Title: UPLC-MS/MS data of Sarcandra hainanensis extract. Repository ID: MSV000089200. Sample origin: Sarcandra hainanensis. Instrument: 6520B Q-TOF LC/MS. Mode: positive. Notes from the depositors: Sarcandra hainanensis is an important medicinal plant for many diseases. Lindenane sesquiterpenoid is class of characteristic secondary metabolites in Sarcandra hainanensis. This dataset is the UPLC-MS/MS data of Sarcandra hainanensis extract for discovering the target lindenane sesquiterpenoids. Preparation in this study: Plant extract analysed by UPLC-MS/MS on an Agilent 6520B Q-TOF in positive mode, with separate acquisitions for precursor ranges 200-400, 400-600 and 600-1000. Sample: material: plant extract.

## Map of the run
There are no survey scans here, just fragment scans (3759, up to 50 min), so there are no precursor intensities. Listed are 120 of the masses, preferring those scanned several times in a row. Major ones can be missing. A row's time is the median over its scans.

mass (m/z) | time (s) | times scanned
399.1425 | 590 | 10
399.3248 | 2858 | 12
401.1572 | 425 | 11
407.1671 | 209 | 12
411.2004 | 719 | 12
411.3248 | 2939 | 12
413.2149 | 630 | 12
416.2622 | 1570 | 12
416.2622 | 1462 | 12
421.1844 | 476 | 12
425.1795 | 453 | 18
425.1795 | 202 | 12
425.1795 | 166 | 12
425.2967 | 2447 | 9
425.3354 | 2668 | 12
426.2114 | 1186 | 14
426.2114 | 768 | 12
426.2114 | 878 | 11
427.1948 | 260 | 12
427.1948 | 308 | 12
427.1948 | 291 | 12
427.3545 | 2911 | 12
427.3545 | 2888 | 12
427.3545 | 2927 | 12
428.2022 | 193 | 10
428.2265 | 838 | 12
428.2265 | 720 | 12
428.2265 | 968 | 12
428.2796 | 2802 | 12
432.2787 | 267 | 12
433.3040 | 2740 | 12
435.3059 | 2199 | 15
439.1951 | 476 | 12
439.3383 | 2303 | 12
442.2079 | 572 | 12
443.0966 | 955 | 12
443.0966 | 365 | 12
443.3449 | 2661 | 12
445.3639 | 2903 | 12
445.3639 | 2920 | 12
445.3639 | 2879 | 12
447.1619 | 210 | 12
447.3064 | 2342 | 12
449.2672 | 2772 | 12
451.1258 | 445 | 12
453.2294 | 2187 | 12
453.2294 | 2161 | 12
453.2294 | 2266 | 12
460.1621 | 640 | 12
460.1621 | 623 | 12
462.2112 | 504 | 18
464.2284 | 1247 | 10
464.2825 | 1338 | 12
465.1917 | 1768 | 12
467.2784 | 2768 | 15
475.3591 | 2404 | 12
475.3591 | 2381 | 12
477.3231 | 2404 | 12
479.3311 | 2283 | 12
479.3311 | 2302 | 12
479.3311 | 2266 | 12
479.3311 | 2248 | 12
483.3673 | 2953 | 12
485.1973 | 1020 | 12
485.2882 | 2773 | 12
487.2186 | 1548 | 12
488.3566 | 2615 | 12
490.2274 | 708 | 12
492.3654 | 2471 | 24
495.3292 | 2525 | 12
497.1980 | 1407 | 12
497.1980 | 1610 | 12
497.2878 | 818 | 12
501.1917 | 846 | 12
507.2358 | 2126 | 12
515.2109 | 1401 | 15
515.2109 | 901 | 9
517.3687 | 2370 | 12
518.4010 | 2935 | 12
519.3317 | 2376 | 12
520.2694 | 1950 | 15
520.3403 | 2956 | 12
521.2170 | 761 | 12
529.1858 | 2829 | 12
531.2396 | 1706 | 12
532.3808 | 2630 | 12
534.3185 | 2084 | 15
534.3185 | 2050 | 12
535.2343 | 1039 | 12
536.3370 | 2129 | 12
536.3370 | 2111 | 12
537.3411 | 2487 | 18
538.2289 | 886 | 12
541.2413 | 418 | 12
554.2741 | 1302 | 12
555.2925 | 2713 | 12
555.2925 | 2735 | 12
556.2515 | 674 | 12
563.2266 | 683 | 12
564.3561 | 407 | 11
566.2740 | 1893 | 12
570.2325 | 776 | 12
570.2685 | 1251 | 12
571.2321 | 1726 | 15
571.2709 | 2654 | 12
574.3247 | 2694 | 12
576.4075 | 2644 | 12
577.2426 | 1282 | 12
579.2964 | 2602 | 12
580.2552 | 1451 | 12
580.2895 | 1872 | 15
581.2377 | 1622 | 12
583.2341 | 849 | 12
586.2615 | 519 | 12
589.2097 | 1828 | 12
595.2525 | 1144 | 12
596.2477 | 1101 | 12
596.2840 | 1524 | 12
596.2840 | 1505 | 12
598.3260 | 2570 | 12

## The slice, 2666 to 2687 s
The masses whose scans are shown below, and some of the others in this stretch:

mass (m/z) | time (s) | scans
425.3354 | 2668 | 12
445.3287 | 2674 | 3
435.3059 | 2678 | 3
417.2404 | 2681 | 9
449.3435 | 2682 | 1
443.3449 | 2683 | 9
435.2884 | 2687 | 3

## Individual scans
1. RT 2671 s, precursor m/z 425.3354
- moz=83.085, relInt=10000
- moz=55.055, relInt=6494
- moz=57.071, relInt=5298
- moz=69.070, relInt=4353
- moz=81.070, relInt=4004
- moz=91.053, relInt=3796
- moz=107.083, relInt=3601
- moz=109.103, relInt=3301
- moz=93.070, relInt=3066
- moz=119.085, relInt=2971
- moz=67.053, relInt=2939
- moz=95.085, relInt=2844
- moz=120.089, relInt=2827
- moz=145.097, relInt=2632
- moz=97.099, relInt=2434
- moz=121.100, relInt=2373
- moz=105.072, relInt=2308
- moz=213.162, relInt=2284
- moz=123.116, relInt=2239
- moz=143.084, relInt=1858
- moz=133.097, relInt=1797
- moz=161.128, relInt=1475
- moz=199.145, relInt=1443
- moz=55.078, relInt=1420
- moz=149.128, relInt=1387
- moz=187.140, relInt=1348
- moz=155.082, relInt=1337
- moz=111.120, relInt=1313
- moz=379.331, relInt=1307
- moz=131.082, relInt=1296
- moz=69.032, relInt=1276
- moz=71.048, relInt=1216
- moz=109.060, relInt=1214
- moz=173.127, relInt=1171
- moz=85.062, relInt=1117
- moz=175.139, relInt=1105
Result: [M+H]+ of C29H44O2, probably stigmasta-4,22-diene-3,6-dione, CCC(C=CC(C)C1CCC2C3CC(=O)C4=CC(=O)CCC4(C)C3CCC12C)C(C)C. (p = 0.72). Class: Steroids and steroid derivatives.
Possible structures for C29H44O2 [M+H]+ (probability): stigmasta-4,22-diene-3,6-dione, CCC(C=CC(C)C1CCC2C3CC(=O)C4=CC(=O)CCC4(C)C3CCC12C)C(C)C, p=0.72 | other, p=0.28
Peak assignments: 55.055: C4H7+ | 67.053: C5H7+ | 69.032: C4H5O+ | 69.070: C5H9+ | 71.048: C4H7O+ | 81.070: C6H9+ | 83.085: C6H11+ | 91.053: C7H7+ | 93.070: C7H9+ | 95.085: C7H11+ | 119.085: C9H11+ | 121.100: C9H13+ | 123.116: C9H15+ | 213.162: C16H21+ | 379.331: C28H43+ (CH2O2 lost)

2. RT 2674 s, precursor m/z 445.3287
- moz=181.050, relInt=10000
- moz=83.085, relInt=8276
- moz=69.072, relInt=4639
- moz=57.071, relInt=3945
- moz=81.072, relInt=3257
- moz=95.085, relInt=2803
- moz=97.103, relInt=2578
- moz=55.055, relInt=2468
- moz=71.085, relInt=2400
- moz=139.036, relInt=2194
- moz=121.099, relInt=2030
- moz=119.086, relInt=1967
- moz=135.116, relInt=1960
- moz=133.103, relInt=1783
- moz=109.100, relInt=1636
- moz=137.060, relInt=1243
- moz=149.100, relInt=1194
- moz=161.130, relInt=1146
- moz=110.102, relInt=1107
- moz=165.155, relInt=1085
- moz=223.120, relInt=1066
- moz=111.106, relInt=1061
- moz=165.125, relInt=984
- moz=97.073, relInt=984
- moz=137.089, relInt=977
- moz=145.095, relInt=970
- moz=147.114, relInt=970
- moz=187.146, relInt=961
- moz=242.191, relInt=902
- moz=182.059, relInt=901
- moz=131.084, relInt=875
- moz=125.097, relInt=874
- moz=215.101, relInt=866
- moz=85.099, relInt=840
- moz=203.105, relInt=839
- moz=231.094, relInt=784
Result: Best ion formula, uncertain: C28H45O4+. (p = 0.81).
Possible structures for C28H44O4 [M+H]+ (probability): 5,9-Epidioxy-3-hydroxyergost-7-en-6-one, CC(C)C(C)CCC(C)C1CCC2C3=CC(=O)C45CC(O)CCC4(C)C3(CCC21C)OO5, p=0.13 | other, p=0.87
Peak assignments: 55.055: C4H7+ | 57.071: C4H9+ | 71.085: C5H11+ | 83.085: C6H11+ | 95.085: C7H11+ | 109.100: C8H13+ | 119.086: C9H11+ | 131.084: C10H11+ | 135.116: C10H15+ | 137.060: C8H9O2+ | 181.050: C9H9O4+ | 187.146: C14H19+ | 203.105: C13H15O2+

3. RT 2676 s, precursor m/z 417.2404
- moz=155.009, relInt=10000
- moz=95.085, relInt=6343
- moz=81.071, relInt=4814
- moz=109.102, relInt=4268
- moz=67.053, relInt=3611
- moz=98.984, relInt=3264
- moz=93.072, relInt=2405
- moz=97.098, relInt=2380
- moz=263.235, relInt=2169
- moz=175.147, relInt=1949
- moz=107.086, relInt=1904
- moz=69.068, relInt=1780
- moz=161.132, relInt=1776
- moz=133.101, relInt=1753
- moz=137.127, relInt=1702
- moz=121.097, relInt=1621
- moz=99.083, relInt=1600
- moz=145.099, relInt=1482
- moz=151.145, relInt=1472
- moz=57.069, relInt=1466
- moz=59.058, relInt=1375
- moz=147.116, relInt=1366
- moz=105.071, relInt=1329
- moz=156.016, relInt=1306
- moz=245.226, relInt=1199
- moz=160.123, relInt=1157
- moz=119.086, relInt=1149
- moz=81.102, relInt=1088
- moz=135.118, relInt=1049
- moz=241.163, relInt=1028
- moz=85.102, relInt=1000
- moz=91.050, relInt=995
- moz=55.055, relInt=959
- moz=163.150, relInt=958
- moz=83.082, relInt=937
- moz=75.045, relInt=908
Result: Best ion formula, uncertain: C21H38O6P+. (p = 0.64).
Possible structures for C21H37O6P [M+H]+ (probability): CPA(18:2(9Z,12Z)/0:0), CCCCCC=CCC=CCCCCCCCC(=O)OCC1COP(=O)(O)O1, p=0.43 | other, p=0.57
Peak assignments: 55.055: C4H7+ | 57.069: C4H9+ | 67.053: C5H7+ | 69.068: C5H9+ | 95.085: C7H11+ | 98.984: H4O4P+ | 107.086: C8H11+ | 109.102: C8H13+ | 119.086: C9H11+ | 133.101: C10H13+ | 147.116: C11H15+ | 155.009: C3H8O5P+ | 160.123: C12H16+• | 161.132: C12H17+ | 175.147: C13H19+ | 245.226: C18H29+ | 263.235: C18H31O+

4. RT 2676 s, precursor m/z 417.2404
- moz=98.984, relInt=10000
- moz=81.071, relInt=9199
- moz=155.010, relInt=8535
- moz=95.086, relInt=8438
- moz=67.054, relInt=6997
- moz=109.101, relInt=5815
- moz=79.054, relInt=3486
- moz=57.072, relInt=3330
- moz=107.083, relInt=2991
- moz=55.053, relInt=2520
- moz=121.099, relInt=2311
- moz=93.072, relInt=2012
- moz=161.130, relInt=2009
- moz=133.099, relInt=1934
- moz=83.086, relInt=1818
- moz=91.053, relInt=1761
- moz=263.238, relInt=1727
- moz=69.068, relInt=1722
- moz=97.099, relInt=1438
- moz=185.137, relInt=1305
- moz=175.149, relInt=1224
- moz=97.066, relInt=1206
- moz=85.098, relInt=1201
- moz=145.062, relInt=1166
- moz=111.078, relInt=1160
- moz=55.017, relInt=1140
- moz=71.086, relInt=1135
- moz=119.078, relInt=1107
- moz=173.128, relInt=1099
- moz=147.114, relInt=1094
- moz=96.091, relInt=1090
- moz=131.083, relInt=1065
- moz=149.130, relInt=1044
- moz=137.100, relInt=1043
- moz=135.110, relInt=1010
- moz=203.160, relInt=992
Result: Best ion formula, uncertain: C21H38O6P+. (p = 0.64).
Possible structures for C21H37O6P [M+H]+ (probability): CPA(18:2(9Z,12Z)/0:0), CCCCCC=CCC=CCCCCCCCC(=O)OCC1COP(=O)(O)O1, p=0.43 | other, p=0.57
Peak assignments: 55.017: C3H3O+ | 55.053: C4H7+ | 67.054: C5H7+ | 69.068: C5H9+ | 71.086: C5H11+ | 79.054: C6H7+ | 83.086: C6H11+ | 91.053: C7H7+ | 95.086: C7H11+ | 98.984: H4O4P+ | 109.101: C8H13+ | 155.010: C3H8O5P+ | 263.238: C18H31O+

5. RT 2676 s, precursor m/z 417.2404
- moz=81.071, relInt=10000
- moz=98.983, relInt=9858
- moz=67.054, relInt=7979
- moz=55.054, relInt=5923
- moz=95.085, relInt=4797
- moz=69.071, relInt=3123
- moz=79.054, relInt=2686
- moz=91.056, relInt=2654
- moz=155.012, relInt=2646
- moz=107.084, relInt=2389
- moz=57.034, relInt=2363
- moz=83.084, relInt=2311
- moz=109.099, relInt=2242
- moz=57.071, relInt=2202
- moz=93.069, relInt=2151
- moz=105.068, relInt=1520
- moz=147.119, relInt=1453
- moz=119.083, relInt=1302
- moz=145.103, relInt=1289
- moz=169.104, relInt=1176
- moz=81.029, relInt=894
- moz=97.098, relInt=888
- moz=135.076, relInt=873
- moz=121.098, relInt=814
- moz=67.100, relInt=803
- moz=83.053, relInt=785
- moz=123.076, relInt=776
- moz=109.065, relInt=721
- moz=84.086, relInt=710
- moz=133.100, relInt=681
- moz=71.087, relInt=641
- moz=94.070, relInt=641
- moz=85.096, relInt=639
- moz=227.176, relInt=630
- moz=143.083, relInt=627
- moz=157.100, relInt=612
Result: By mass alone: 133.100 C10H13+, 109.065 C7H9O+, 95.085 C7H11+, 93.069 C7H9+, 83.084 C6H11+, 79.054 C6H7+, 69.071 C5H9+, 67.054 C5H7+, 57.034 C3H5O+, 55.054 C4H7+.

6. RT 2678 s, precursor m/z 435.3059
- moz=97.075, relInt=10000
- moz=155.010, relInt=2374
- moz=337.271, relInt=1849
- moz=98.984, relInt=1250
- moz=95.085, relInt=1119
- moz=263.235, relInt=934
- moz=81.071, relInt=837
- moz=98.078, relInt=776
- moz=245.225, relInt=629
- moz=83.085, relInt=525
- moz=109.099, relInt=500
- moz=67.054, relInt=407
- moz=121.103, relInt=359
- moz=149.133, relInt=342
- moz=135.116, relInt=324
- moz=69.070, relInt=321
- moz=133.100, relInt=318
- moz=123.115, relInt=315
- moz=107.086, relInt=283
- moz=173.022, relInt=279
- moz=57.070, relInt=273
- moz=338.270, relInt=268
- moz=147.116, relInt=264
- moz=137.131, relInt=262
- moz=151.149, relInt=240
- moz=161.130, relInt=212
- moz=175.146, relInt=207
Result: By mass alone: 97.075 C5H9N2+, 95.085 C7H11+, 83.085 C6H11+.

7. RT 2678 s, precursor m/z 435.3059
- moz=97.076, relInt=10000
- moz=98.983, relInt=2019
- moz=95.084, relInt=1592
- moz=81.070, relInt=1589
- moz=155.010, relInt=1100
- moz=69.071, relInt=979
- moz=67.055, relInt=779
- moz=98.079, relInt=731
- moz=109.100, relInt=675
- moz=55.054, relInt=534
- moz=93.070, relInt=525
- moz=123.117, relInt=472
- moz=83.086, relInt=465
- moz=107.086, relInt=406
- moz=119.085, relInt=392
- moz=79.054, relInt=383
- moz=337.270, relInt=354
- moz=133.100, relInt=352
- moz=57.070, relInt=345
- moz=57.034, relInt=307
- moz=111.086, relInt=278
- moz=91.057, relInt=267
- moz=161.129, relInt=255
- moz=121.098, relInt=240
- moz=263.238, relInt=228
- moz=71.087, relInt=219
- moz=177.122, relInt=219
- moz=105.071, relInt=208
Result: By mass alone: 109.100 C8H13+, 97.076 C5H9N2+, 93.070 C7H9+, 81.070 C6H9+, 69.071 C5H9+, 67.055 C5H7+, 55.054 C4H7+.

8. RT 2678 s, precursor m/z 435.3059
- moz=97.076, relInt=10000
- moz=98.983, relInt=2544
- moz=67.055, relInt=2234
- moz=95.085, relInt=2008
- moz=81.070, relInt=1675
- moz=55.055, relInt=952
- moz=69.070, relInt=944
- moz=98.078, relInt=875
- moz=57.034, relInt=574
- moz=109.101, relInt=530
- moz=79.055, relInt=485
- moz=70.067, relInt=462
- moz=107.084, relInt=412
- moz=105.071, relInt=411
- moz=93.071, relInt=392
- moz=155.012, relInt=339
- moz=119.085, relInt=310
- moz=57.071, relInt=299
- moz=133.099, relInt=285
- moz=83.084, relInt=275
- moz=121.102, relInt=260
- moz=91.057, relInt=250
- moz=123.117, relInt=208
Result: By mass alone: 109.101 C8H13+, 97.076 C5H9N2+, 95.085 C7H11+, 81.070 C6H9+, 69.070 C5H9+, 67.055 C5H7+, 57.034 C3H5O+.

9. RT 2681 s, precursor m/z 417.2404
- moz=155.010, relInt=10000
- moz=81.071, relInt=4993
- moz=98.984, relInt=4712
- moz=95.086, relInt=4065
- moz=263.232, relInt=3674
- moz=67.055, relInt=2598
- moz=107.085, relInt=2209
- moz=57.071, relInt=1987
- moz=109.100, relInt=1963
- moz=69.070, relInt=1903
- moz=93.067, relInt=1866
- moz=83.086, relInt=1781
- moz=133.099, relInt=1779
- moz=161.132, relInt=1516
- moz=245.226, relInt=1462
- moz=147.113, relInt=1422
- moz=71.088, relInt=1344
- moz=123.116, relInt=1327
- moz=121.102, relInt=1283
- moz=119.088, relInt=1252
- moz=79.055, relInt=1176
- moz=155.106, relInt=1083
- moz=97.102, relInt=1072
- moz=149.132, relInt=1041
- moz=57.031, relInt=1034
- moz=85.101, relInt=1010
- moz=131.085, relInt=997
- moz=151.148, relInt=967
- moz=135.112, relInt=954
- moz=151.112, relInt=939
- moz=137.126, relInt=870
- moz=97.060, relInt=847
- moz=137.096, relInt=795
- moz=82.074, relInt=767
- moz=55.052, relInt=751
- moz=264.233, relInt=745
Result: Best ion formula, uncertain: C21H38O6P+. (p = 0.64).
Possible structures for C21H37O6P [M+H]+ (probability): CPA(18:2(9Z,12Z)/0:0), CCCCCC=CCC=CCCCCCCCC(=O)OCC1COP(=O)(O)O1, p=0.43 | other, p=0.57
Peak assignments: 67.055: C5H7+ | 69.070: C5H9+ | 79.055: C6H7+ | 81.071: C6H9+ | 83.086: C6H11+ | 85.101: C6H13+ | 95.086: C7H11+ | 98.984: H4O4P+ | 107.085: C8H11+ | 109.100: C8H13+ | 121.102: C9H13+ | 123.116: C9H15+ | 131.085: C10H11+ | 133.099: C10H13+ | 137.096: C9H13O+ | 149.132: C11H17+ | 151.148: C11H19+ | 155.010: C3H8O5P+ | 155.106: C9H15O2+ | 161.132: C12H17+ | 245.226: C18H29+

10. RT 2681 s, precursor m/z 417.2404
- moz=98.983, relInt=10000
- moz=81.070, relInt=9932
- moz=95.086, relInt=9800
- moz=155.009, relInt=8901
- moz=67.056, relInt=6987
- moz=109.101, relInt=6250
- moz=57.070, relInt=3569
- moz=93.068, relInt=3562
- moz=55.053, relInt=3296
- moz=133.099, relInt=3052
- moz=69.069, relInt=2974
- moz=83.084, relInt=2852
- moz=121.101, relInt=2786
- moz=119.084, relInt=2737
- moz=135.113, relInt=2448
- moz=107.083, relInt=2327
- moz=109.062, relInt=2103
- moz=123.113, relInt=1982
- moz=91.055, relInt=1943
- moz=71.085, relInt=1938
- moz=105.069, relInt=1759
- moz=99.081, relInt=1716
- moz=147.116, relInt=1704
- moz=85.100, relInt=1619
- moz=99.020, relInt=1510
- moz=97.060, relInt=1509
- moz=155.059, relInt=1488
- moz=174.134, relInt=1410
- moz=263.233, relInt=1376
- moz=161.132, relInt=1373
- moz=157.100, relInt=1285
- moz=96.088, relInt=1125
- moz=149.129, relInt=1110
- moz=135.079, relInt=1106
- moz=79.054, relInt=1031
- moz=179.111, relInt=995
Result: Best ion formula, uncertain: C21H38O6P+. (p = 0.64).
Possible structures for C21H37O6P [M+H]+ (probability): CPA(18:2(9Z,12Z)/0:0), CCCCCC=CCC=CCCCCCCCC(=O)OCC1COP(=O)(O)O1, p=0.43 | other, p=0.57
Peak assignments: 55.053: C4H7+ | 57.070: C4H9+ | 69.069: C5H9+ | 71.085: C5H11+ | 79.054: C6H7+ | 81.070: C6H9+ | 83.084: C6H11+ | 85.100: C6H13+ | 95.086: C7H11+ | 98.983: H4O4P+ | 99.020: CH8O3P+ | 99.081: C6H11O+ | 105.069: C8H9+ | 109.101: C8H13+ | 119.084: C9H11+ | 121.101: C9H13+ | 135.079: C9H11O+ | 147.116: C11H15+ | 155.009: C3H8O5P+ | 157.100: C12H13+ | 161.132: C12H17+

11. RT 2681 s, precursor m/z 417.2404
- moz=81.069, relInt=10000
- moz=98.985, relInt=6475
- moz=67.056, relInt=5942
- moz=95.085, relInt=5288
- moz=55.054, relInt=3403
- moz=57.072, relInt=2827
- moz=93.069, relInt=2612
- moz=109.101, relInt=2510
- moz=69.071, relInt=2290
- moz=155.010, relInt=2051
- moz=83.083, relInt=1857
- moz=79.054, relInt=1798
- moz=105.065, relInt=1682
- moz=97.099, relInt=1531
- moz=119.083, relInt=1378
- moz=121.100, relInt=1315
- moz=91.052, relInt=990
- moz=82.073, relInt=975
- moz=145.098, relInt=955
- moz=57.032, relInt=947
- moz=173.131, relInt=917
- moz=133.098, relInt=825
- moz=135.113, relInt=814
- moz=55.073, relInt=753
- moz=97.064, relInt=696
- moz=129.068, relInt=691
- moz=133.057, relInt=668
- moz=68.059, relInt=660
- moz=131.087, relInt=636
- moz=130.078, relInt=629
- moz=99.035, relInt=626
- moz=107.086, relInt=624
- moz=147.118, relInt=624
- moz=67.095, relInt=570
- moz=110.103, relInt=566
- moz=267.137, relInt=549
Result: By mass alone: 109.101 C8H13+, 107.086 C8H11+, 105.065 C3H9N2O2+, 95.085 C7H11+, 93.069 C7H9+, 81.069 C6H9+, 79.054 C6H7+, 69.071 C5H9+, 55.054 C4H7+.

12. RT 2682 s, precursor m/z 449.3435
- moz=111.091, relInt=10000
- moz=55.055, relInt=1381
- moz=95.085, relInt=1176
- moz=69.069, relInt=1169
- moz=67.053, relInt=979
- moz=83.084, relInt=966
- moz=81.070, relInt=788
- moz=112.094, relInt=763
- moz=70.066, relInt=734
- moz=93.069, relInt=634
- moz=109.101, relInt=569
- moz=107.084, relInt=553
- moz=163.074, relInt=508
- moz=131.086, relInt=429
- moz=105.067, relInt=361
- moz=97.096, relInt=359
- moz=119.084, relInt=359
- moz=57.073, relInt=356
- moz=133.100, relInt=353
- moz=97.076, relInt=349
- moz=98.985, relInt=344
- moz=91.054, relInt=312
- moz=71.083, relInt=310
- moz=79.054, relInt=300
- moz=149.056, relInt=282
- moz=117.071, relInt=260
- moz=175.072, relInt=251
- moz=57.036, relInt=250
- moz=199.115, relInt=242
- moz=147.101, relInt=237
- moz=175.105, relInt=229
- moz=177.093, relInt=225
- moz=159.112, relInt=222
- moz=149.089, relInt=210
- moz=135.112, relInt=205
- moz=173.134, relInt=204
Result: By mass alone: 111.091 C6H11N2+, 109.101 C8H13+, 95.085 C7H11+, 93.069 C7H9+, 83.084 C6H11+, 81.070 C6H9+, 69.069 C5H9+, 55.055 C4H7+.

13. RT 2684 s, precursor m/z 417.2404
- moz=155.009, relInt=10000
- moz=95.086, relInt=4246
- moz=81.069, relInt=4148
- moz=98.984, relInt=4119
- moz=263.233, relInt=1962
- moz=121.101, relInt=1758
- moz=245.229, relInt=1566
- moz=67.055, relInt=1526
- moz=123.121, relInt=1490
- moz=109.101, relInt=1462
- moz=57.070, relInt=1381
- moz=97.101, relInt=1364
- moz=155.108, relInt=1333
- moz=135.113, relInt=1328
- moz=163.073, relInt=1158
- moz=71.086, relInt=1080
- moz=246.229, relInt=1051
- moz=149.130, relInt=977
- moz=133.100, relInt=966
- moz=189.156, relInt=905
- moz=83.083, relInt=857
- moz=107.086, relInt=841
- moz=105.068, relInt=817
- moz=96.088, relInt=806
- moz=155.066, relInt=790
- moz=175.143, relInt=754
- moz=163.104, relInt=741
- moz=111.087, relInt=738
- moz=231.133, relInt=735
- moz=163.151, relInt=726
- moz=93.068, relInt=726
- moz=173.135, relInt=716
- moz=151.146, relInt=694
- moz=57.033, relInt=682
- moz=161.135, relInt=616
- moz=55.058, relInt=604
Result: Best ion formula, uncertain: C21H38O6P+. (p = 0.64).
Possible structures for C21H37O6P [M+H]+ (probability): CPA(18:2(9Z,12Z)/0:0), CCCCCC=CCC=CCCCCCCCC(=O)OCC1COP(=O)(O)O1, p=0.43 | other, p=0.57
Peak assignments: 57.033: C3H5O+ | 57.070: C4H9+ | 67.055: C5H7+ | 71.086: C5H11+ | 81.069: C6H9+ | 95.086: C7H11+ | 97.101: C7H13+ | 98.984: H4O4P+ | 105.068: C8H9+ | 107.086: C8H11+ | 109.101: C8H13+ | 121.101: C9H13+ | 133.100: C10H13+ | 155.009: C3H8O5P+

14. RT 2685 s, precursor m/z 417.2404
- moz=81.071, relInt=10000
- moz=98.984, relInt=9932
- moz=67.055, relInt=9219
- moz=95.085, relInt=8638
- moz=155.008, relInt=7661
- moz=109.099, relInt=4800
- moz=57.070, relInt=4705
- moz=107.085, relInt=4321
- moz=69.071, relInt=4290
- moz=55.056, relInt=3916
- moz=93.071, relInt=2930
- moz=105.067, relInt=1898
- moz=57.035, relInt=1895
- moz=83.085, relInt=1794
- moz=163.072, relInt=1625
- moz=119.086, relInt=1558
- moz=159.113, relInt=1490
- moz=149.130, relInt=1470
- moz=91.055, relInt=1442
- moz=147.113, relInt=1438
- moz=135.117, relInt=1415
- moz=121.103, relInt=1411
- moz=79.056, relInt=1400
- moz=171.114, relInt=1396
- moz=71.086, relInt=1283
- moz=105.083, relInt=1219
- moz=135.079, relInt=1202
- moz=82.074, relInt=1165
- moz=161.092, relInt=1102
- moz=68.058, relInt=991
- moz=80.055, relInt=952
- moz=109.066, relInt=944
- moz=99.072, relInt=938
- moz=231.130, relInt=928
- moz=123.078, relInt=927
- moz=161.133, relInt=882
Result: By mass alone: 161.133 C12H17+, 135.117 C10H15+, 107.085 C8H11+, 95.085 C7H11+, 91.055 C7H7+, 83.085 C6H11+, 81.071 C6H9+, 71.086 C5H11+, 69.071 C5H9+, 67.055 C5H7+, 57.070 C4H9+.

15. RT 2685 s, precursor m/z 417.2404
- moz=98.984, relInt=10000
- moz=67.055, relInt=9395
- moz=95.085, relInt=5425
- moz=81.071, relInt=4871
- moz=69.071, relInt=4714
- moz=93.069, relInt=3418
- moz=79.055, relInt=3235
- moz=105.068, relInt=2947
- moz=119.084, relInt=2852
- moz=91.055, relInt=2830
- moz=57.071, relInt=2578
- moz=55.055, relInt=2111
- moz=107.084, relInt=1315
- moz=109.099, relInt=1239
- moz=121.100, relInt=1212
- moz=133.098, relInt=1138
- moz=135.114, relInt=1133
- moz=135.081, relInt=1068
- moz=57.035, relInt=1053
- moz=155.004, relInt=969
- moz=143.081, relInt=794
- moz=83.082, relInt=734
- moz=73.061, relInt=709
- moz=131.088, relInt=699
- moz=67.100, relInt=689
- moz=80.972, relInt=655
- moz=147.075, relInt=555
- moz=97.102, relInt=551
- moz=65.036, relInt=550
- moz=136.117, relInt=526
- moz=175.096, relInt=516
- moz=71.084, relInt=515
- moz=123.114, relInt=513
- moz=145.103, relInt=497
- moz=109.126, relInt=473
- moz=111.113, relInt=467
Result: By mass alone: 147.075 C5H11N2O3+, 135.081 C9H11O+, 97.102 C7H13+, 95.085 C7H11+, 93.069 C7H9+, 91.055 C7H7+, 81.071 C6H9+, 79.055 C6H7+, 71.084 C5H11+, 67.055 C5H7+, 55.055 C4H7+. Possible markers: 91.055 (benzyl or tropylium).

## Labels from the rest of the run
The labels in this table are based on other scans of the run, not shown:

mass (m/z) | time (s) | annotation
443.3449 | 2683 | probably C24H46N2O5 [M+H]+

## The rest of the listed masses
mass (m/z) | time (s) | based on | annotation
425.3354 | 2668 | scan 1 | likely stigmasta-4,22-diene-3,6-dione, C29H44O2 [M+H]+
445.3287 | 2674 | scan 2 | tentatively C28H45O4+
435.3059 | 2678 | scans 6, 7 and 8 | unknown
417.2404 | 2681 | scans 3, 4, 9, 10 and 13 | tentatively C21H38O6P+
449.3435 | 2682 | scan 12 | unknown
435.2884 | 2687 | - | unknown